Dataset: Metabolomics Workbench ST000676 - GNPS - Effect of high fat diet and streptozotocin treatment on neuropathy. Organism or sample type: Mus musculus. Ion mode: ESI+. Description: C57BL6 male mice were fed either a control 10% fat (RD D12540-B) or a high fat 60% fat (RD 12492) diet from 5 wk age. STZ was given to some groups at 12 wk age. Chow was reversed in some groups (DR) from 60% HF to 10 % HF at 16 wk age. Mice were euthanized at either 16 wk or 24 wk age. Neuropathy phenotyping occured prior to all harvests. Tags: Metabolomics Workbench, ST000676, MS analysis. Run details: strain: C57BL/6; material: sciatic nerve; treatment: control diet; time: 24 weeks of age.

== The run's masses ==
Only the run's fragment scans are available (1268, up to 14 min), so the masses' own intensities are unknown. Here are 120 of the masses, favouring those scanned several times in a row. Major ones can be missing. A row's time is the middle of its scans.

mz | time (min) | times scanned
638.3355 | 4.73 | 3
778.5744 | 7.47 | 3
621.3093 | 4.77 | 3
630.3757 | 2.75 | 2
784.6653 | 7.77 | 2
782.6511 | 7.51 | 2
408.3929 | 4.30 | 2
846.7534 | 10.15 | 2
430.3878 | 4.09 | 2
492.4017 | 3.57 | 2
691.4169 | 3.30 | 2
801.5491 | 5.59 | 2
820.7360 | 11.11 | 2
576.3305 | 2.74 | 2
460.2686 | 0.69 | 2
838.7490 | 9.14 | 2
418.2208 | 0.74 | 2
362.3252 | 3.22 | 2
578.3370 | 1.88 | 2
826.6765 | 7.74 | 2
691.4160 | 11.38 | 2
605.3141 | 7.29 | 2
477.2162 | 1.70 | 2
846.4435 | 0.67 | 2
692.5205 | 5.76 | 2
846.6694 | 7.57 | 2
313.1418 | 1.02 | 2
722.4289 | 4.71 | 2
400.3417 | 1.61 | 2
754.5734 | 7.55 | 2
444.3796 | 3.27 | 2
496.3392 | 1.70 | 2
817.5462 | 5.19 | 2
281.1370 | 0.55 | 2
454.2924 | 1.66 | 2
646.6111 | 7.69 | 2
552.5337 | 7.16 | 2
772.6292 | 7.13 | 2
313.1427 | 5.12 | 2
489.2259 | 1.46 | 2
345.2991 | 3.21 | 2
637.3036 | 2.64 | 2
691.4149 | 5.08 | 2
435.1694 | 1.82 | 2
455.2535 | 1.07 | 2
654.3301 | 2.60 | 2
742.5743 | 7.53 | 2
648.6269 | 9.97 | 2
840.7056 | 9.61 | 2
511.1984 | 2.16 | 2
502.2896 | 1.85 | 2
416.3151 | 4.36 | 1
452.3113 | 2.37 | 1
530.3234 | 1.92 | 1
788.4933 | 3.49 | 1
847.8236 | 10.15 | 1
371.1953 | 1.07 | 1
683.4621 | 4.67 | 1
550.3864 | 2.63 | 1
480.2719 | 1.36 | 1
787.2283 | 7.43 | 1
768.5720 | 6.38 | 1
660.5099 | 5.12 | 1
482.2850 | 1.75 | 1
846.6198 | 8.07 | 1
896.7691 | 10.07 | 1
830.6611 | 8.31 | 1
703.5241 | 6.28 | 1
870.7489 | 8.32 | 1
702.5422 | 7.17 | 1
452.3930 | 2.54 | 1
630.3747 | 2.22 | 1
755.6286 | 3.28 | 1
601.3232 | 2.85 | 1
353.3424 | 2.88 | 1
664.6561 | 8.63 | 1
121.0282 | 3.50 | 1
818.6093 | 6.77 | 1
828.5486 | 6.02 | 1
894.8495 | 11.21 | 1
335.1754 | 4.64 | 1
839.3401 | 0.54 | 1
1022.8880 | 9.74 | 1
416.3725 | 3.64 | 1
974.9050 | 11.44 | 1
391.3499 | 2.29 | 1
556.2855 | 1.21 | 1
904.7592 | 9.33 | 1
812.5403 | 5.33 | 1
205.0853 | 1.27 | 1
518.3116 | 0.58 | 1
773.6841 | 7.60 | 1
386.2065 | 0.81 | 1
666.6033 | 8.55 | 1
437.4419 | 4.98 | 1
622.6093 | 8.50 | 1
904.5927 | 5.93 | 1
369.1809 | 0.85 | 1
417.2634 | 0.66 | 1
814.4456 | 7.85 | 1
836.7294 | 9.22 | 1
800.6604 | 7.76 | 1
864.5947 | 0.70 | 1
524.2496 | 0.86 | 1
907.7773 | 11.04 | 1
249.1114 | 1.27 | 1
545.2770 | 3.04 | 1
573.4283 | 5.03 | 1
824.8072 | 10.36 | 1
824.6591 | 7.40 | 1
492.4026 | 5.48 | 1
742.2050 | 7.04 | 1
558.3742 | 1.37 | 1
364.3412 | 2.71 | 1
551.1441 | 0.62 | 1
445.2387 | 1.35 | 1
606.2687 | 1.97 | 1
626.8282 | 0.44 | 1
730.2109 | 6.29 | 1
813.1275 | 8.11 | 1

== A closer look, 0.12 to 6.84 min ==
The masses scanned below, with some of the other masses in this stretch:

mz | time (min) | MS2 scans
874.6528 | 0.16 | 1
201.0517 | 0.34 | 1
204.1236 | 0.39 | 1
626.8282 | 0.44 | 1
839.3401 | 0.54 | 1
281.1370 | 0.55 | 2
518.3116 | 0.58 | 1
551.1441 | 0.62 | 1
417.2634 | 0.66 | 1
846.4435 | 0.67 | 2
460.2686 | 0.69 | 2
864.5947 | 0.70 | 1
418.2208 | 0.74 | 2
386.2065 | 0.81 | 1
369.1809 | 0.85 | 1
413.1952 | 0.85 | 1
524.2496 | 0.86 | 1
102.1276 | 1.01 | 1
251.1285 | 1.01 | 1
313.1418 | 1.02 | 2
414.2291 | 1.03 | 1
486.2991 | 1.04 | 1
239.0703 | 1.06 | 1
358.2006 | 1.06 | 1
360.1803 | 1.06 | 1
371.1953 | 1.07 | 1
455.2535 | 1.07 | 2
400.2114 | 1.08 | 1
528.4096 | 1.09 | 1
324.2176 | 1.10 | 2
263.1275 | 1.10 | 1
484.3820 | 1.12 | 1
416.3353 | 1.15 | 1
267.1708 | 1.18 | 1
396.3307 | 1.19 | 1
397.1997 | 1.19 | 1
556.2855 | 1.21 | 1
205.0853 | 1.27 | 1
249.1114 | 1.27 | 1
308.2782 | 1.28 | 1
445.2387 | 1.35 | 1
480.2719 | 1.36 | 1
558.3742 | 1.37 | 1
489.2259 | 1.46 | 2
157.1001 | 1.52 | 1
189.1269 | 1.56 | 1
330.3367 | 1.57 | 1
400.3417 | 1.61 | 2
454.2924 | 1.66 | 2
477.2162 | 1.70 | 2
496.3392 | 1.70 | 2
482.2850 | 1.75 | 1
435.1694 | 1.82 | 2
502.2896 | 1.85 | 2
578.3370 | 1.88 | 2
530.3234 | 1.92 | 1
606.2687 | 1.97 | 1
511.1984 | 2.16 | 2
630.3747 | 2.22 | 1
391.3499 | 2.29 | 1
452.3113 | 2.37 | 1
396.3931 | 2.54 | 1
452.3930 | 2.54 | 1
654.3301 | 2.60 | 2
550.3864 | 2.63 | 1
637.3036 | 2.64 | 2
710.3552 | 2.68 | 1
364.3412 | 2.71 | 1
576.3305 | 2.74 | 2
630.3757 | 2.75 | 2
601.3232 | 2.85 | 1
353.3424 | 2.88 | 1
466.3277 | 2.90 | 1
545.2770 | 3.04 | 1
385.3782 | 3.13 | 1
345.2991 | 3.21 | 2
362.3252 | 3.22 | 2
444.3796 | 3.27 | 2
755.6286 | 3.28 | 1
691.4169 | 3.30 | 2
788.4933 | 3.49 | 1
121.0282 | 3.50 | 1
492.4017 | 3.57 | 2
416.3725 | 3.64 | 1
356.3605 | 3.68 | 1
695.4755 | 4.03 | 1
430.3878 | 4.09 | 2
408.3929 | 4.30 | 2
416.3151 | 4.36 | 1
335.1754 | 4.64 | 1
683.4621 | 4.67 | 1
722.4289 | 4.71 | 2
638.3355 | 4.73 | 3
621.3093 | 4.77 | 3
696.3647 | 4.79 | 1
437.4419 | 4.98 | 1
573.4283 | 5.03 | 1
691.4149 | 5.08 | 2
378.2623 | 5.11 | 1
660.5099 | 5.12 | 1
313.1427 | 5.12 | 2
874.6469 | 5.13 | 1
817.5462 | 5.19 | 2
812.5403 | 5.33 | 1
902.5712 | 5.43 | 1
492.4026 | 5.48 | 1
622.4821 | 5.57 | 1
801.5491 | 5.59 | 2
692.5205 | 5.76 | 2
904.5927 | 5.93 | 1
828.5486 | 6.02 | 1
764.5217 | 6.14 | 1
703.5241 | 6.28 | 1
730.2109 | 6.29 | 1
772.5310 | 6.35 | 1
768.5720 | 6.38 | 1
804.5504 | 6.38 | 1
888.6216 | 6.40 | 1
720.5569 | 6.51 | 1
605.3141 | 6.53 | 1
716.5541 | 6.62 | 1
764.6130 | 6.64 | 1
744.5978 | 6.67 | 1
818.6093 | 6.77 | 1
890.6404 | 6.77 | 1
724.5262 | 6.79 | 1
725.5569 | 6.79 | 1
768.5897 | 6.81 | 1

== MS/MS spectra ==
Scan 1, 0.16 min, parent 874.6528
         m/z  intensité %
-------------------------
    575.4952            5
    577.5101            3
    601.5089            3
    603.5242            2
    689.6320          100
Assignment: C48H93NO10P+; most likely C48H92NO10P as [M+H]+. No structure assigned. Class: Glycerophospholipids.

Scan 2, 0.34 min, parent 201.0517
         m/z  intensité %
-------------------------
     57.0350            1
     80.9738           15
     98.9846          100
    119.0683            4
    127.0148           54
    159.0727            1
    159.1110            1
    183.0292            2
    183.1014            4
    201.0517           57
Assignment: C5H14O6P+; most likely C5H13O6P as [M+H]+. No structure assigned.
Peaks: 80.9738 H2O3P+ | 98.9846 H4O4P+ | 127.0148 C2H8O4P+ | 201.0517 C5H14O6P+ (precursor)
Ranked candidates for C5H13O6P [M+H]+: 2,3-dihydroxypropyl ethyl hydrogen phosphate, CCOP(=O)(O)OCC(O)CO (0.39) | 1,3-dihydroxypropan-2-yl ethyl hydrogen phosphate, CCOP(=O)(O)OC(CO)CO (0.19) | not listed (0.42)

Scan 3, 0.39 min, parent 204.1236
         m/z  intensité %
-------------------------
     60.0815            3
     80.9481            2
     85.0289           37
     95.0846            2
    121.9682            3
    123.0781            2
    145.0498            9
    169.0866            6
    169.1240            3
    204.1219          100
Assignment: Composition C9H18NO4+; not identified further.
Peaks: 60.0815 C3H10N+ | 85.0289 C4H5O2+ | 95.0846 C7H11+ | 145.0498 C6H9O4+ | 169.0866 C9H13O3+ | 204.1219 C9H18NO4+ (precursor)

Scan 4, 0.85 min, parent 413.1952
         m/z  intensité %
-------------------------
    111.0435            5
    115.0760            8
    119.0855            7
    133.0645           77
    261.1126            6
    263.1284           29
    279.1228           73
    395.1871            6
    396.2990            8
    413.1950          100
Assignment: Composition C24H29O6+; not identified further.
Peaks: 111.0435 C6H7O2+ | 115.0760 C6H11O2+ | 119.0855 C9H11+ | 133.0645 C9H9O+ | 261.1126 C15H17O4+ | 263.1284 C15H19O4+ | 279.1228 C15H19O5+ | 395.1871 C24H27O5+ | 413.1950 C24H29O6+ (precursor)

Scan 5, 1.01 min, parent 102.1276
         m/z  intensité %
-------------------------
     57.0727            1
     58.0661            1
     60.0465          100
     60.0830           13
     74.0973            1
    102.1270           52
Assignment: Best ion formula, uncertain: C6H16N+.

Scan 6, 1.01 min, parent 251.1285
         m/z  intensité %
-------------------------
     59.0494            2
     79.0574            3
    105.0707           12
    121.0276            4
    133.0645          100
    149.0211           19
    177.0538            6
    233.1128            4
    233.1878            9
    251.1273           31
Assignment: C14H19O4+; most likely C14H18O4 as [M+H]+. No structure assigned. Class: Benzene and substituted derivatives.
Peaks: 105.0707 C8H9+ | 121.0276 C7H5O2+ | 133.0645 C9H9O+ | 177.0538 C10H9O3+ | 251.1273 C14H19O4+ (precursor)

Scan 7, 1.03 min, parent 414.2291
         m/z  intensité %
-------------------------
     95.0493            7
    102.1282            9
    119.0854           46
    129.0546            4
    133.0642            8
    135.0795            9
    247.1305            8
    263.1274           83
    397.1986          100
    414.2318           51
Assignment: Small ions: 119.0854 C9H11+, 102.1282 C6H16N+, 95.0493 C6H7O+. Ranked ion formulas (unconfirmed): C24H32NO5+ 0.16. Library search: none.

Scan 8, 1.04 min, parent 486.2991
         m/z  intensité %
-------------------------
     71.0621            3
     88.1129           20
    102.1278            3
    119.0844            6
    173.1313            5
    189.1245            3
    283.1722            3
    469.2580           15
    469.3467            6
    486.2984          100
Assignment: Small ions: 102.1278 C6H16N+, 88.1129 C5H14N+. Formula: undetermined. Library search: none.

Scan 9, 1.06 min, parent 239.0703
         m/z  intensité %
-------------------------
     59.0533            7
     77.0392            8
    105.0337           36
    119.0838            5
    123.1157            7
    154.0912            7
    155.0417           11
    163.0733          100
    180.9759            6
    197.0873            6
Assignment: Best ion formula, uncertain: C15H11O3+. The call may need more than this one scan.

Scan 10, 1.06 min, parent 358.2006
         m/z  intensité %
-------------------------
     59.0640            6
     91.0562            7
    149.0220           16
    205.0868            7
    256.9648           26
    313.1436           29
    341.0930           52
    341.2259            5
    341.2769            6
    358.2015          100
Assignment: Precursor loses C2H7N to 313.1436. Formula: undetermined. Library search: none.

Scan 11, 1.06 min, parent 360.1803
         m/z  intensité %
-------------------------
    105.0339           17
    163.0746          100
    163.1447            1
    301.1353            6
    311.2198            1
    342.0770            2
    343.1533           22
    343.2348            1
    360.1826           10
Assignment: [M+NH4]+ of C20H22O5; best candidate, uncertain: Di(propylene glycol) dibenzoate, CC(COCC(C)OC(=O)c1ccccc1)OC(=O)c1ccccc1. Class: Benzene and substituted derivatives.
Peaks: 105.0339 C7H5O+ | 163.0746 C10H11O2+ | 343.1533 C20H23O5+ | 360.1826 C20H26NO5+ (precursor)
Ranked candidates for C20H22O5 [M+NH4]+: Di(propylene glycol) dibenzoate, CC(COCC(C)OC(=O)c1ccccc1)OC(=O)c1ccccc1 (0.60) | 2-(2-benzoyloxypropoxy)propyl benzoate, CC(COC(=O)c1ccccc1)OCC(C)OC(=O)c1ccccc1 (0.14) | 2-(1-benzoyloxypropan-2-yloxy)propyl benzoate, CC(COC(=O)c1ccccc1)OC(C)COC(=O)c1ccccc1 (0.06) | 3-(3-benzoyloxypropoxy)propyl benzoate, O=C(OCCCOCCCOC(=O)c1ccccc1)c1ccccc1 (0.04) | not listed (0.16)

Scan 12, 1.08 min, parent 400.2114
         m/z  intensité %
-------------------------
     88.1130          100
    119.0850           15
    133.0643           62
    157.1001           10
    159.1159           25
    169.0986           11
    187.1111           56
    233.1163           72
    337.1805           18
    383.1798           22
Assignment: C23H30NO5+; most likely C23H26O5 as [M+NH4]+. No structure assigned.
Peaks: 119.0850 C9H11+ | 133.0643 C9H9O+ | 157.1001 C12H13+ | 159.1159 C12H15+ | 187.1111 C13H15O+ | 233.1163 C14H17O3+ | 337.1805 C22H25O3+

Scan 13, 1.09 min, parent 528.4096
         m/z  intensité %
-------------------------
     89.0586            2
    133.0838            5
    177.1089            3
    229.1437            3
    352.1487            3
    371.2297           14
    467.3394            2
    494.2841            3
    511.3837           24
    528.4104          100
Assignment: Best ion formula, uncertain: C26H58NO9+. The call may need more than this one scan.
Peaks: 229.1437 C12H21O4+ | 511.3837 C26H55O9+ | 528.4104 C26H58NO9+ (precursor)
Ranked candidates for C26H54O9 [M+NH4]+: CCCCCCCCCCOCCOCCOCCOCCOCCOCCOCCOCCO (0.35) | CC(C)CCCCCCCOCCOCCOCCOCCOCCOCCOCCOCCO (0.03) | not listed (0.62)

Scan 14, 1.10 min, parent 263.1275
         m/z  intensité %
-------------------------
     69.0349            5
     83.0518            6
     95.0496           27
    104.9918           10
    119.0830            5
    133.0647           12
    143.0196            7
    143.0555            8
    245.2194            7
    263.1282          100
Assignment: Best ion formula, uncertain: C15H19O4+. The call may need more than this one scan.

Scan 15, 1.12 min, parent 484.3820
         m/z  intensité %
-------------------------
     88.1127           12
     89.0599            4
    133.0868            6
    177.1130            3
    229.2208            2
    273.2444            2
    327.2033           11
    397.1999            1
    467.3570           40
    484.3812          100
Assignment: Precursor loses NH3 to 467.3570. Small ions: 89.0599 C4H9O2+, 88.1127 C5H14N+. Formula: undetermined. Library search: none.

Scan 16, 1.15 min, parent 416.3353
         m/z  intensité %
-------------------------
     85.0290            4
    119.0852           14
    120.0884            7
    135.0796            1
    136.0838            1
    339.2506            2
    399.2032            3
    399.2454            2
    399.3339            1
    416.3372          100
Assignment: Composition C23H46NO5+; not identified further.
Peaks: 85.0290 C4H5O2+ | 119.0852 C9H11+ | 135.0796 C9H11O+ | 339.2506 C20H35O4+ | 416.3372 C23H46NO5+ (precursor)

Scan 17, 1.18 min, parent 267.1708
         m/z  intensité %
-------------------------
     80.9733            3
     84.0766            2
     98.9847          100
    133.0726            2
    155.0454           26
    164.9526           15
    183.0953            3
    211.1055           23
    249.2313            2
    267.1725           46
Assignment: Ranked ion formulas (unconfirmed): C12H28O4P+ 0.10. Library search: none.

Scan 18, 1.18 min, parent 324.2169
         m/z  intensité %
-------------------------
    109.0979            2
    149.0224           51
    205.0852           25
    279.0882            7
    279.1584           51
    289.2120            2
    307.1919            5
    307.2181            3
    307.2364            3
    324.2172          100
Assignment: Precursor loses C2H7N to 279.1584. Ranked ion formulas (unconfirmed): C18H30NO4+ 0.70. Assuming C18H30NO4+: fragments: 279.1584 C16H23O4+, 149.0224 C8H5O3+. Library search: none.

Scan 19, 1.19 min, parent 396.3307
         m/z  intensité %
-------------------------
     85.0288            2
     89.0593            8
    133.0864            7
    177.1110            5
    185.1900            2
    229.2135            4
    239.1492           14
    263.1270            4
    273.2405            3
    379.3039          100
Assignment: Precursor loses NH3 to 379.3039. Small ions: 133.0864 C6H13O3+, 89.0593 C4H9O2+. Formula: undetermined. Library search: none.

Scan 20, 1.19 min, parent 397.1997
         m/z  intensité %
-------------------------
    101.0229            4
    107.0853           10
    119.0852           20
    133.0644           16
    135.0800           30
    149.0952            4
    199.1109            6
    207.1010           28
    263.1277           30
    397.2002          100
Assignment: Best ion formula, uncertain: C24H29O5+.
Peaks: 101.0229 C4H5O3+ | 107.0853 C8H11+ | 119.0852 C9H11+ | 133.0644 C9H9O+ | 135.0800 C9H11O+ | 149.0952 C10H13O+ | 199.1109 C14H15O+ | 207.1010 C12H15O3+ | 263.1277 C15H19O4+ | 397.2002 C24H29O5+ (precursor)
Ranked candidates for C24H30O6 [M+H-H2O]+: Dimethyldibenzylidene sorbitol, Cc1ccc(C2OC3COC(c4ccc(C)c(C)c4)OC3C(C(O)CO)O2)cc1C (0.10) | Cc1cc(C)cc(C2OC3COC(c4cc(C)cc(C)c4)OC3C(C(O)CO)O2)c1 (0.03) | not listed (0.87)

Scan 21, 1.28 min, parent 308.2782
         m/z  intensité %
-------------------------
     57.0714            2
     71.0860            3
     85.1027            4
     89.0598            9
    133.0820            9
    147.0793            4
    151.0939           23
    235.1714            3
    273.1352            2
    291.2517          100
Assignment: Precursor loses NH3 to 291.2517. Small ions: 89.0598 C4H9O2+. Formula: undetermined. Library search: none.

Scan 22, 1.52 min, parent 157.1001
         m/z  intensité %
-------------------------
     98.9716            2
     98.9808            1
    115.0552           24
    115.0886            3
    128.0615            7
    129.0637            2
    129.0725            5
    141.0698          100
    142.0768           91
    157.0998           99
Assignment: Composition C12H13+; not identified further.
Peaks: 141.0698 C11H9+ | 142.0768 C11H10+• | 157.0998 C12H13+ (precursor)

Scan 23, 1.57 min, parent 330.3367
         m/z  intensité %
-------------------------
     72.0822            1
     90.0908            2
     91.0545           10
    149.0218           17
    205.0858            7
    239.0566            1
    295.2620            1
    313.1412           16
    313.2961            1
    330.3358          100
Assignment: Best ion formula, uncertain: C20H44NO2+.

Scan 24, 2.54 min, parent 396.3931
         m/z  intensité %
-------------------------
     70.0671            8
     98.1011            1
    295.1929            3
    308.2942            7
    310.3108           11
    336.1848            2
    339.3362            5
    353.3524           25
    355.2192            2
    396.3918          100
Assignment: Composition C24H50N3O+; not identified further.
Peaks: 308.2942 C20H38NO+ | 310.3108 C20H40NO+ | 339.3362 C21H43N2O+ | 353.3524 C22H45N2O+ | 396.3918 C24H50N3O+ (precursor)

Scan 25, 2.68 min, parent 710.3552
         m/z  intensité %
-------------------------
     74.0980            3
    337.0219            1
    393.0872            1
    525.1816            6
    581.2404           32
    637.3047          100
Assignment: Ranked ion formulas (unconfirmed): C32H56NO16+ 0.22. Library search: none.

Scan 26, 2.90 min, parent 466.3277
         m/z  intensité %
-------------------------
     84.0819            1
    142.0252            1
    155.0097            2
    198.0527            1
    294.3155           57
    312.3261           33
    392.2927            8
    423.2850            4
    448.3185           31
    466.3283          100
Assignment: Composition C23H49NO6P+; not identified further. Class: Glycerophospholipids.
Peaks: 155.0097 C3H8O5P+ | 294.3155 C20H40N+ | 312.3261 C20H42NO+ | 392.2927 C20H43NO4P+ | 423.2850 C21H44O6P+ | 448.3185 C23H47NO5P+ | 466.3283 C23H49NO6P+ (precursor)

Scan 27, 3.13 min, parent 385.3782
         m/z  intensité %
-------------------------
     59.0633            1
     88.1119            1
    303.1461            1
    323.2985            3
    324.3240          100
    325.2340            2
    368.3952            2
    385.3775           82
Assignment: Ranked ion formulas (unconfirmed): C23H49N2O2+ 0.61. The first would be C23H48N2O2 as [M+H]+. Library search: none.

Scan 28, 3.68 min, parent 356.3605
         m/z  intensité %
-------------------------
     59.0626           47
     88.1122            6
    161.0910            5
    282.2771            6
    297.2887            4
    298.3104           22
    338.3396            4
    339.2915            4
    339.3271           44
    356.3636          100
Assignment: Small ions: 88.1122 C5H14N+. Formula: undetermined. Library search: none.

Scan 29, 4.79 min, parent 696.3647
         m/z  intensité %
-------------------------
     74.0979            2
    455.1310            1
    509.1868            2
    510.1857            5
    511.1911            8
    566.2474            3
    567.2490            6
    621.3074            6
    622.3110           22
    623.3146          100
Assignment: Best formula C39H46FN7O4 as [M+H]+; not identified further.
Peaks: 510.1857 C27H24N7O4+ | 511.1911 C28H24FN6O3+ | 567.2490 C32H32FN6O3+ | 623.3146 C36H40FN6O3+

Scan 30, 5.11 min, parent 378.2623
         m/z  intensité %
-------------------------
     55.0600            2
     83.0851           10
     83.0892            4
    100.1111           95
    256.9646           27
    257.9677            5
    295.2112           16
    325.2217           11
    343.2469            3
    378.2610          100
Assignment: C22H36NO4+; most likely C22H35NO4 as [M+H]+. No structure assigned. Class: Benzene and substituted derivatives.
Peaks: 83.0851 C6H11+ | 100.1111 C6H14N+ | 378.2610 C22H36NO4+ (precursor)

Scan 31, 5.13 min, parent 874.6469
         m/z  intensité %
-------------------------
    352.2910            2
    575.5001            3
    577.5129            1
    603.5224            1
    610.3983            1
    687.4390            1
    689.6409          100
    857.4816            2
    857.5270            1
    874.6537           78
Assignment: Composition C48H93NO10P+; not identified further. Class: Glycerophospholipids.
Peaks: 689.6409 C45H85O4+ | 874.6537 C48H93NO10P+ (precursor)

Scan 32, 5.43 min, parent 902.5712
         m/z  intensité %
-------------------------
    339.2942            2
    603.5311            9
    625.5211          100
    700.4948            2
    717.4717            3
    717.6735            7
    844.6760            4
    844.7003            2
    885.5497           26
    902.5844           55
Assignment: Composition C47H85NO13P+; not identified further. Class: Glycerophospholipids.
Peaks: 603.5311 C39H71O4+ | 885.5497 C47H82O13P+ | 902.5844 C47H85NO13P+ (precursor)

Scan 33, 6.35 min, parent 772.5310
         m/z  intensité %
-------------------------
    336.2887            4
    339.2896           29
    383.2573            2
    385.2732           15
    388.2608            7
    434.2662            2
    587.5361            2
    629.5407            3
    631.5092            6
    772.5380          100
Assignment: Precursor loses C2H8NO4P to 631.5092. Formula: undetermined. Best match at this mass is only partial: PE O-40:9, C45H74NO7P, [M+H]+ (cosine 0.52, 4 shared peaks).

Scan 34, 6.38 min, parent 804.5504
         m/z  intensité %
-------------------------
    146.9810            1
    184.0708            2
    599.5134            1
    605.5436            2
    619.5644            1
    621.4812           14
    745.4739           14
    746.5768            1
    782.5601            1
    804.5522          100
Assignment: C44H80NNaO8P+; most likely C44H80NO8P as [M+Na]+. No structure assigned. Class: Glycerophospholipids.
Peaks: 146.9810 C2H5NaO4P+ | 745.4739 C41H71NaO8P+ | 804.5522 C44H80NNaO8P+ (precursor)

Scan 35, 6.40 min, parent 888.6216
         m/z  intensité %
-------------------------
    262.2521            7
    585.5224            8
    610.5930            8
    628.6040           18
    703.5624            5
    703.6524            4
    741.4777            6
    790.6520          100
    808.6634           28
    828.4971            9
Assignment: Composition C48H90NO11S+; not identified further.

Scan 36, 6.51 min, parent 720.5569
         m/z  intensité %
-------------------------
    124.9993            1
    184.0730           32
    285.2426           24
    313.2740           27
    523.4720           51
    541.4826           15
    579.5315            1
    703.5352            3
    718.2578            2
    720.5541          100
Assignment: Ranked ion formulas (unconfirmed): C39H79NO8P+ 0.23. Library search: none.

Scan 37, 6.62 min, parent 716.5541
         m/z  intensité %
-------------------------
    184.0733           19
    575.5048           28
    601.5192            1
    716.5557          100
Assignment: C40H79NO7P+; most likely C40H78NO7P as [M+H]+. No structure assigned. Class: Glycerophospholipids.
Peaks: 184.0733 C5H15NO4P+ | 575.5048 C37H67O4+ | 716.5557 C40H79NO7P+ (precursor)

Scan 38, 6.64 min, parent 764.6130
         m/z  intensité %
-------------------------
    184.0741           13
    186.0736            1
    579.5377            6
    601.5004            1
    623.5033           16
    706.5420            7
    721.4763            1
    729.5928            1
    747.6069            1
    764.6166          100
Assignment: Tentatively the lipid PC O-34:0;O (C42H86NO8P, [M+H]+).
Peaks: 184.0741 C5H15NO4P+ | 579.5377 C40H69NO+• | 623.5033 C34H72O7P+ | 764.6166 C42H87NO8P+ (precursor)

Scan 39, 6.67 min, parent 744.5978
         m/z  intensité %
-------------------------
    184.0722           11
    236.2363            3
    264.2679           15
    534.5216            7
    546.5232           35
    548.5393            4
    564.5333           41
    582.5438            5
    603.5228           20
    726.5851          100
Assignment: Tentatively the lipid HexCer 36:1;O3 (C42H81NO9, [M+H]+).
Peaks: 264.2679 C18H34N+ | 534.5216 C35H68NO2+ | 546.5232 C36H68NO2+ | 548.5393 C36H70NO2+ | 564.5333 C36H70NO3+ | 582.5438 C36H72NO4+ | 726.5851 C42H80NO8+

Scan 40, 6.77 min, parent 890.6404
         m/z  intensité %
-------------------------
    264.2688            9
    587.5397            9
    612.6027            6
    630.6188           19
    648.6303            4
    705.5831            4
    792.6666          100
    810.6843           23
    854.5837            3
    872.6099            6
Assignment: Composition C48H92NO11S+; not identified further.

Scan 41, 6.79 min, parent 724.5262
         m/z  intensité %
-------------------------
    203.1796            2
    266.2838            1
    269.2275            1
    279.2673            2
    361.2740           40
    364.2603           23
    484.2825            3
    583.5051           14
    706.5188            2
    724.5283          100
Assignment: Tentatively the lipid PE O-36:5 (C41H74NO7P, [M+H]+).
Peaks: 203.1796 C15H23+ | 361.2740 C23H37O3+ | 364.2603 C18H39NO4P+ | 484.2825 C25H43NO6P+ | 583.5051 C39H67O3+ | 706.5188 C41H73NO6P+ | 724.5283 C41H75NO7P+ (precursor)

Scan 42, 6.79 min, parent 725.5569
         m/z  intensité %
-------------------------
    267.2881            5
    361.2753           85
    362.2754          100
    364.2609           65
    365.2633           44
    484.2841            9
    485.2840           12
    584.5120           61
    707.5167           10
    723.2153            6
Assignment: Ranked ion formulas (unconfirmed): C41H78N2O6P+ 0.31. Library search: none.

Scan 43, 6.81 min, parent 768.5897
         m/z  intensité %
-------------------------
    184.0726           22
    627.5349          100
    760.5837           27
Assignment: C44H83NO7P+; most likely C44H82NO7P as [M+H]+. No structure assigned.
Peaks: 184.0726 C5H15NO4P+ | 627.5349 C41H71O4+

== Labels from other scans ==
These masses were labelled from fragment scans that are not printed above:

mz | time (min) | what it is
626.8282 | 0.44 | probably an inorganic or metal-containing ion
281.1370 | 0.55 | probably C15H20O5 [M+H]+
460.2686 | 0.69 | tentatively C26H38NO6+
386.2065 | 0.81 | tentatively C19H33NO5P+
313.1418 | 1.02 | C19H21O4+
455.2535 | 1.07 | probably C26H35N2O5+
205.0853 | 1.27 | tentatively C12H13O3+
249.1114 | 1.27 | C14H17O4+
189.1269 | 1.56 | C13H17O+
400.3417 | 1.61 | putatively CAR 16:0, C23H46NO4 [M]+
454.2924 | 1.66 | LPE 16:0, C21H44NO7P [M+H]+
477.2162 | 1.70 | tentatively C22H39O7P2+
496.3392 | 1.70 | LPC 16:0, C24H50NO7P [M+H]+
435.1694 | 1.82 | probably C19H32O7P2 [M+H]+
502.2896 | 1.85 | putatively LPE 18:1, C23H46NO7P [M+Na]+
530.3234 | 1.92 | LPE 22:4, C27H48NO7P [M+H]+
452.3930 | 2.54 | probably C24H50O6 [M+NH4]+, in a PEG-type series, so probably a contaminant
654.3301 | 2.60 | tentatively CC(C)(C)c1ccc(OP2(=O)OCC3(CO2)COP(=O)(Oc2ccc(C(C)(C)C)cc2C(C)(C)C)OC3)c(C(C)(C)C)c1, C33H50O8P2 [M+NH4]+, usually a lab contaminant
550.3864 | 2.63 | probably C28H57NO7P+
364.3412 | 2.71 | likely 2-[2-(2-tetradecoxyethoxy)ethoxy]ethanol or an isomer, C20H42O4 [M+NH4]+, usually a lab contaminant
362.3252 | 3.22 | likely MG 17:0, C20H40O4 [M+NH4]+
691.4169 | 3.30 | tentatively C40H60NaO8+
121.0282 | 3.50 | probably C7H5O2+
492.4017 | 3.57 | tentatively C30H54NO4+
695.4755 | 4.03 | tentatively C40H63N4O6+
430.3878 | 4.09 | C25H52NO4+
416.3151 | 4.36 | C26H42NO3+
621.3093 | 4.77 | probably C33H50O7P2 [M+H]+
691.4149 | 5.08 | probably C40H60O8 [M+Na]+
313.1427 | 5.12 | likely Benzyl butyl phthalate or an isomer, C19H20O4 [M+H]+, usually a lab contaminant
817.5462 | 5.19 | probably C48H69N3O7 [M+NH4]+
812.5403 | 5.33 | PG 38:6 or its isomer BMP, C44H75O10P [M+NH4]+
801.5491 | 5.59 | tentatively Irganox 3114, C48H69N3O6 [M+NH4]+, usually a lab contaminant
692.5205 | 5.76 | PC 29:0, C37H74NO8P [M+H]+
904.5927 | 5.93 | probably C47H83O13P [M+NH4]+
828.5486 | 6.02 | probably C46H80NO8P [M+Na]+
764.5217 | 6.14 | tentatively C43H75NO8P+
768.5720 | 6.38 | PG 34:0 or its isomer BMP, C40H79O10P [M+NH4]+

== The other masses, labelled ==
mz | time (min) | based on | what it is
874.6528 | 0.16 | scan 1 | probably C48H92NO10P [M+H]+
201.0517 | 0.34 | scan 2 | probably C5H13O6P [M+H]+
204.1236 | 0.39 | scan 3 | C9H18NO4+
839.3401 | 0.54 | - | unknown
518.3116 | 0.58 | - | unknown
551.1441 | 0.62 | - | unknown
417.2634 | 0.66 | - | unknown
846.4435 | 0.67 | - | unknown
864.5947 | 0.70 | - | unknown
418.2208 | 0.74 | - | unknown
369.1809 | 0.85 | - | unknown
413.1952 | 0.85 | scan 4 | C24H29O6+
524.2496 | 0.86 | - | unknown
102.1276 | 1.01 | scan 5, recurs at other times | tentatively C6H16N+ (perhaps background, or a peak's tail)
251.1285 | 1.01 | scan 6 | probably C14H18O4 [M+H]+
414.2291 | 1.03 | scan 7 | unknown
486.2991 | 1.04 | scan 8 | unknown
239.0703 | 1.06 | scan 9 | tentatively C15H11O3+
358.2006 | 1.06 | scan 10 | unknown
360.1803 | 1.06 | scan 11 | tentatively Di(propylene glycol) dibenzoate, C20H22O5 [M+NH4]+, usually a lab contaminant
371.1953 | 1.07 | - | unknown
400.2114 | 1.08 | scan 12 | probably C23H26O5 [M+NH4]+
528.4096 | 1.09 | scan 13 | tentatively C26H58NO9+, in a PEG-type series, so probably a contaminant
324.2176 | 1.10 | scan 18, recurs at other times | unknown (perhaps background, or a peak's tail)
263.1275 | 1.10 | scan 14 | tentatively C15H19O4+
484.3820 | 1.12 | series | likely a PEG-type polymer or detergent, one of a series 44.026 Da apart in neutral mass
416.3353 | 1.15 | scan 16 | C23H46NO5+
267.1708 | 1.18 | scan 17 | unknown
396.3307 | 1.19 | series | likely a PEG-type polymer or detergent, one of a series 44.026 Da apart in neutral mass
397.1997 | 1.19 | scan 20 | tentatively C24H29O5+
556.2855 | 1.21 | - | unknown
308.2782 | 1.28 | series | likely a PEG-type polymer or detergent, one of a series 44.026 Da apart in neutral mass
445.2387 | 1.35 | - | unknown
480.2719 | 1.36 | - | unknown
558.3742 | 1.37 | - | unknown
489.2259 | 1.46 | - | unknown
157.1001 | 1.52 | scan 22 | C12H13+
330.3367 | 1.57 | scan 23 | tentatively C20H44NO2+
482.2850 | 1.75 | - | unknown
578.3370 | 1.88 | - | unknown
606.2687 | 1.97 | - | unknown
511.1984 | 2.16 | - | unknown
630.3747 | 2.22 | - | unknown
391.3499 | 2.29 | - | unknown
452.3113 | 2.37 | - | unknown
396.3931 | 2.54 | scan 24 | C24H50N3O+
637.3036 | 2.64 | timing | probably [M+H]+ of the molecule that gives 654.3301 (C33H50O8P2), usually a lab contaminant
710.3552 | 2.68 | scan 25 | unknown
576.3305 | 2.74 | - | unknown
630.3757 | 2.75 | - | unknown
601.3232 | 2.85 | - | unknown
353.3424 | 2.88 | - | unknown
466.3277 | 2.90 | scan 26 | C23H49NO6P+
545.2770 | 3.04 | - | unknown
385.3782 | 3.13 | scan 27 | unknown
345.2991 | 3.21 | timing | probably [M+H]+ of the molecule that gives 362.3252 (likely MG 17:0)
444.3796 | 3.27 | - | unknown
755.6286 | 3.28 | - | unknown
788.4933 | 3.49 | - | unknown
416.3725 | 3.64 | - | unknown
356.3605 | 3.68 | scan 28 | unknown
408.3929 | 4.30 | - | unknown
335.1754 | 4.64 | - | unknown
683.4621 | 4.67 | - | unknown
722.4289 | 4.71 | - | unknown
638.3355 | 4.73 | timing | probably [M+NH4]+ of the molecule that gives 621.3093 (C33H50O7P2)
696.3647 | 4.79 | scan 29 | probably C39H46FN7O4 [M+H]+
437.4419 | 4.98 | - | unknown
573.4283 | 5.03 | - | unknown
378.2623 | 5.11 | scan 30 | probably C22H35NO4 [M+H]+
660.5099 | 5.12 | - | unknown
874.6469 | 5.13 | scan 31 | C48H93NO10P+
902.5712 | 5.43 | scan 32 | C47H85NO13P+
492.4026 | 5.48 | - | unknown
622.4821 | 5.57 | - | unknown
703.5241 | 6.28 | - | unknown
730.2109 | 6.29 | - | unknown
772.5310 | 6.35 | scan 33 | unknown
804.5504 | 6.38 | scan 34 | probably C44H80NO8P [M+Na]+
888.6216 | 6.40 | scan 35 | probably C48H90NO11S+
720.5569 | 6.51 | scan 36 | unknown
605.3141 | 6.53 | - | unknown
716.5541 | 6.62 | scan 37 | probably C40H78NO7P [M+H]+
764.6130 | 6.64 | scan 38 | tentatively PC O-34:0;O, C42H86NO8P [M+H]+
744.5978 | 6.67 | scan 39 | tentatively HexCer 36:1;O3, C42H81NO9 [M+H]+
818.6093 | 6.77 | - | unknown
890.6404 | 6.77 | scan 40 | probably C48H92NO11S+
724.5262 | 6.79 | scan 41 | tentatively PE O-36:5, C41H74NO7P [M+H]+
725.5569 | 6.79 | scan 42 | unknown
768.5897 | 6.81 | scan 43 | probably C44H82NO7P [M+H]+

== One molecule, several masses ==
- At 2.60 min, 2 masses probably come from one molecule, tentatively CC(C)(C)c1ccc(OP2(=O)OCC3(CO2)COP(=O)(Oc2ccc(C(C)(C)C)cc2C(C)(C)C)OC3)c(C(C)(C)C)c1 (C33H50O8P2), usually a lab contaminant: 654.3301 [M+NH4]+ and 637.3036 [M+H]+.
- At 3.22 min, 2 masses probably come from one molecule, likely MG 17:0 (C20H40O4): 362.3252 [M+NH4]+ and 345.2991 [M+H]+.
- At 4.77 min, 2 masses probably come from one molecule, C33H50O7P2: 621.3093 [M+H]+ and 638.3355 [M+NH4]+.